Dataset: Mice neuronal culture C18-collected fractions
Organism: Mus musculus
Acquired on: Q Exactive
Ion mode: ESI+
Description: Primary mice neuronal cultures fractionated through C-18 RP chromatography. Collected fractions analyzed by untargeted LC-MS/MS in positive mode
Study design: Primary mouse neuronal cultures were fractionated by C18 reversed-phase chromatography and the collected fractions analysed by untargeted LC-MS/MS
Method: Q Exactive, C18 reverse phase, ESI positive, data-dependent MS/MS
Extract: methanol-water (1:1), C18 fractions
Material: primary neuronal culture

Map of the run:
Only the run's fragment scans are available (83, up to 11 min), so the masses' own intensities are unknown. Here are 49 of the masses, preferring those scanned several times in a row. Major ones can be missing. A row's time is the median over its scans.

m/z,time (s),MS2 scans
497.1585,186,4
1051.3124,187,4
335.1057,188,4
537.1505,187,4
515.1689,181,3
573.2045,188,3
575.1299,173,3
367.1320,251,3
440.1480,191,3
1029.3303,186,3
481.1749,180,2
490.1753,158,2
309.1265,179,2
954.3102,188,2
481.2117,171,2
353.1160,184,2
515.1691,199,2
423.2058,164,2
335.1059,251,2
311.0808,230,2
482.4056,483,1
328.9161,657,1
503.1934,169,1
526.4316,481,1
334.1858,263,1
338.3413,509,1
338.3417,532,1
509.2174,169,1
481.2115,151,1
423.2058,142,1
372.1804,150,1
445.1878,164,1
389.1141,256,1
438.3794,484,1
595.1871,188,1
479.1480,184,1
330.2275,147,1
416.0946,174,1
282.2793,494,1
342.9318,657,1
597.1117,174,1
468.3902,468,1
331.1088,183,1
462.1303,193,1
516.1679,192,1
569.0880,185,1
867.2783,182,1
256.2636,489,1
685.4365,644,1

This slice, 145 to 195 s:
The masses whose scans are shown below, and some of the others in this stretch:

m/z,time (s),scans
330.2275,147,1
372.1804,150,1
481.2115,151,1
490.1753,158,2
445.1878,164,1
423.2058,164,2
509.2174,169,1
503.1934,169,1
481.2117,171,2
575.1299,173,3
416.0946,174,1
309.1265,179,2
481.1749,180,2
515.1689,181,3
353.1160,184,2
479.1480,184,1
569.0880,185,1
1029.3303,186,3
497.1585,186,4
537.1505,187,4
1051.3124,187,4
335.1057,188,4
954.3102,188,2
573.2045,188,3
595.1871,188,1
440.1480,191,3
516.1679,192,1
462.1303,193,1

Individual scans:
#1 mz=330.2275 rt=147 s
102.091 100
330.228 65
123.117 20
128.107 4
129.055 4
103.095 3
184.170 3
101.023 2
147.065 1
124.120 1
Ion C17H32NO5+, likely [M+H]+ of C17H31NO5; structure open. Likely class: Fatty Acyls.
Peak formulas, by exact mass:
- 102.091 C5H12NO+
- 123.117 C9H15+
- 128.107 C7H14NO+
- 129.055 C6H9O3+
- 330.228 precursor
Structure candidates for C17H31NO5 [M+H]+, most likely first:
- CCOC(=O)CCC(=O)OC1CC(C)(C)N(CCO)C(C)(C)C1 (in silico) (0.20)
- CCOC(=O)CCC(=O)OC(C)N1C(C)(C)CC(O)CC1(C)C (0.03)
- other (0.77)

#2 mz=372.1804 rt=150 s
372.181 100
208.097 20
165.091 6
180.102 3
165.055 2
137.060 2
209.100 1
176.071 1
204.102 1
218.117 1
Tentative composition C21H26NO5+.
Peak formulas, by exact mass:
- 137.060 C8H9O2+
- 165.055 C9H9O3+
- 165.091 C10H13O2+
- 176.071 C10H10NO2+
- 180.102 C10H14NO2+
- 204.102 C12H14NO2+
- 208.097 C11H14NO3+
- 372.181 precursor

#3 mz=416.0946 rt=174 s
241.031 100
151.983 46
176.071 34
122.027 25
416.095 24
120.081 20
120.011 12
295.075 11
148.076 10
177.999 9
Ion C16H22N3O6S2+, likely [M+H]+ of C16H21N3O6S2; structure open.
Peak formulas, by exact mass:
- 120.011 C3H6NO2S+
- 120.081 C8H10N+
- 122.027 C3H8NO2S+
- 148.076 C9H10NO+
- 151.983 C3H6NO2S2+
- 176.071 C10H10NO2+
- 177.999 C5H8NO2S2+
- 295.075 C13H15N2O4S+
- 416.095 precursor
Structure candidates for C16H21N3O6S2 [M+H]+, most likely first:
- NC(CSSCC(NC(=O)CNC(=O)Cc1ccccc1)C(=O)O)C(=O)O (in silico) (0.22)
- other (0.78)

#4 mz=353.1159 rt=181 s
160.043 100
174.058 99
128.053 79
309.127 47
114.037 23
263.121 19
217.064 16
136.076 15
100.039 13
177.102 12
Ion C16H21N2O5S+, likely [M+H]+ of C16H20N2O5S; structure open. Likely class: Carboxylic acids and derivatives.
Peak formulas, by exact mass:
- 100.039 C4H6NO2+
- 114.037 C5H8NS+
- 128.053 C6H10NS+
- 136.076 C8H10NO+
- 160.043 C6H10NO2S+
- 174.058 C7H12NO2S+
- 177.102 C10H13N2O+
- 217.064 C8H13N2O3S+
- 263.121 C14H19N2OS+ loss of C2H2O4
- 309.127 C15H21N2O3S+ loss of CO2
Structure candidates for C16H20N2O5S [M+H]+, most likely first:
- Benzylpenicilloic acid, CC1(C)SC(C(NC(=O)Cc2ccccc2)C(=O)O)NC1C(=O)O (0.62)
- CC1(C)C(C(=O)O)N2C(=O)C(NC(=O)Cc3ccccc3)C2[SH]1O (0.07)
- other (0.31)

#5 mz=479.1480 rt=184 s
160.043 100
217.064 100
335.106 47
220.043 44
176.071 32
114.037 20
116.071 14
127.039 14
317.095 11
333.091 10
The ion is C22H27N2O8S+. Another ion of the same compound would help confirm this.
Peak formulas, by exact mass:
- 114.037 C5H8NS+
- 116.071 C5H10NO2+
- 127.039 C6H7O3+
- 160.043 C6H10NO2S+
- 176.071 C10H10NO2+
- 220.043 C11H10NO2S+
- 317.095 C16H17N2O3S+
- 333.091 C16H17N2O4S+
- 335.106 C16H19N2O4S+

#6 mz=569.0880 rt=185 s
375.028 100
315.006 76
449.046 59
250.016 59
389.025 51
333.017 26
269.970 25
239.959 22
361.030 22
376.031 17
Mass differences fit C6H12O6 to 389.025. Formula candidates: C14H27N4O16P2+ 0.16; C23H25N2O11S2+ 0.13.

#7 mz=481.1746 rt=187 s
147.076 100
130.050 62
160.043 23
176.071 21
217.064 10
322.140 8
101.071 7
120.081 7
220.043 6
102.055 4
Ion C21H29N4O7S+, likely [M+H]+ of C21H28N4O7S; structure open. Likely class: Carboxylic acids and derivatives.
Peak formulas, by exact mass:
- 101.071 C4H9N2O+
- 102.055 C4H8NO2+
- 120.081 C8H10N+
- 130.050 C5H8NO3+
- 147.076 C5H11N2O3+
- 160.043 C6H10NO2S+
- 176.071 C10H10NO2+
- 220.043 C11H10NO2S+
- 322.140 C15H20N3O5+
Structure candidates for C21H28N4O7S [M+H]+, most likely first:
- CC1(C)SC(C(NC(=O)Cc2ccccc2)C(=O)NC(CCC(N)=O)C(=O)O)NC1C(=O)O (in silico) (0.19)
- other (0.81)

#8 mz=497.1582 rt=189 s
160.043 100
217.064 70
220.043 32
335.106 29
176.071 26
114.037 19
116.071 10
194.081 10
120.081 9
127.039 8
Ion C22H29N2O9S+, likely [M+H]+ of C22H28N2O9S; structure open.
Peak formulas, by exact mass:
- 114.037 C5H8NS+
- 116.071 C5H10NO2+
- 120.081 C8H10N+
- 127.039 C6H7O3+
- 160.043 C6H10NO2S+
- 176.071 C10H10NO2+
- 194.081 C10H12NO3+
- 220.043 C11H10NO2S+
- 335.106 C16H19N2O4S+

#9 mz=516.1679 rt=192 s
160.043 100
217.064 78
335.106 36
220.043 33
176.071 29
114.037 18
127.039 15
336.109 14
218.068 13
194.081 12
Fragments with one fitting formula: 127.039 C6H7O3+. Formula candidates: C26H30NO8S+ 0.43.

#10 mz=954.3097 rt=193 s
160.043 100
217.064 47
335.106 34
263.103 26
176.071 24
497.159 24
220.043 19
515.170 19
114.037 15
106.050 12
Fragments with one fitting formula: 106.050 C3H8NO3+.

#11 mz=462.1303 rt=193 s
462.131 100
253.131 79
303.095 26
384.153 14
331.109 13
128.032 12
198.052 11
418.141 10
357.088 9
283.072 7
Mass differences fit CO2 to 418.141. Formula candidates: C19H25N3NaO7S+ 0.29.

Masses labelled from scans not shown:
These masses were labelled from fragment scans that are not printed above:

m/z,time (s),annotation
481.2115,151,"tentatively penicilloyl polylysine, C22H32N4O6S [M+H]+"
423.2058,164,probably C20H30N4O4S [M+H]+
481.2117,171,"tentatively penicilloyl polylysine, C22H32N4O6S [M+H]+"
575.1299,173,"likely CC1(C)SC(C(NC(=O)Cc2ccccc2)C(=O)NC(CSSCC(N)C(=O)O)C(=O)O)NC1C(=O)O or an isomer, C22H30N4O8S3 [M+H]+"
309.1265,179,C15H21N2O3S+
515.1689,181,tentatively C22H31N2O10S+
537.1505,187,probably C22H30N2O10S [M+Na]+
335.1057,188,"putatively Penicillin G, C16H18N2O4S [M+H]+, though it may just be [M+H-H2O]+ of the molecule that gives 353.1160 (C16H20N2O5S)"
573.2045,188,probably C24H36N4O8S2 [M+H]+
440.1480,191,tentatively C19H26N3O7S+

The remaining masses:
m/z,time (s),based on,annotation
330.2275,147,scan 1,probably C17H31NO5 [M+H]+
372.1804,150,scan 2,tentatively C21H26NO5+
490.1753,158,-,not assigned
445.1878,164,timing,probably [M+Na]+ of the molecule that gives 423.2058 (C20H30N4O4S)
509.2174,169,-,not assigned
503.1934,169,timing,probably [M+Na]+ of the molecule that gives 481.2117 (tentatively penicilloyl polylysine)
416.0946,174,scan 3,probably C16H21N3O6S2 [M+H]+
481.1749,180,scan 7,probably C21H28N4O7S [M+H]+
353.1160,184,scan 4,probably C16H20N2O5S [M+H]+
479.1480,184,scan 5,probably C22H27N2O8S+
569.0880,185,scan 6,not assigned
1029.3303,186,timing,probably [2M+H]+ of the molecule that gives 537.1505 (C22H30N2O10S)
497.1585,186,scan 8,probably C22H28N2O9S [M+H]+
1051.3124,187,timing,probably [2M+Na]+ of the molecule that gives 537.1505 (C22H30N2O10S)
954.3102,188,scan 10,not assigned
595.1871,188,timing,probably [M+Na]+ of the molecule that gives 573.2045 (C24H36N4O8S2)
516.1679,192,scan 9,not assigned
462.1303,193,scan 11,not assigned

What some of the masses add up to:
- At 164 s, 2 masses probably come from one molecule, C20H30N4O4S: 423.2058 [M+H]+ and 445.1878 [M+Na]+.
- At 171 s, 2 masses probably come from one molecule, tentatively penicilloyl polylysine (C22H32N4O6S): 481.2117 [M+H]+ and 503.1934 [M+Na]+.
- At 187 s, 3 masses probably come from one molecule, C22H30N2O10S: 537.1505 [M+Na]+, 1029.3303 [2M+H]+ and 1051.3124 [2M+Na]+.
- At 188 s, 2 masses probably come from one molecule, C24H36N4O8S2: 573.2045 [M+H]+ and 595.1871 [M+Na]+.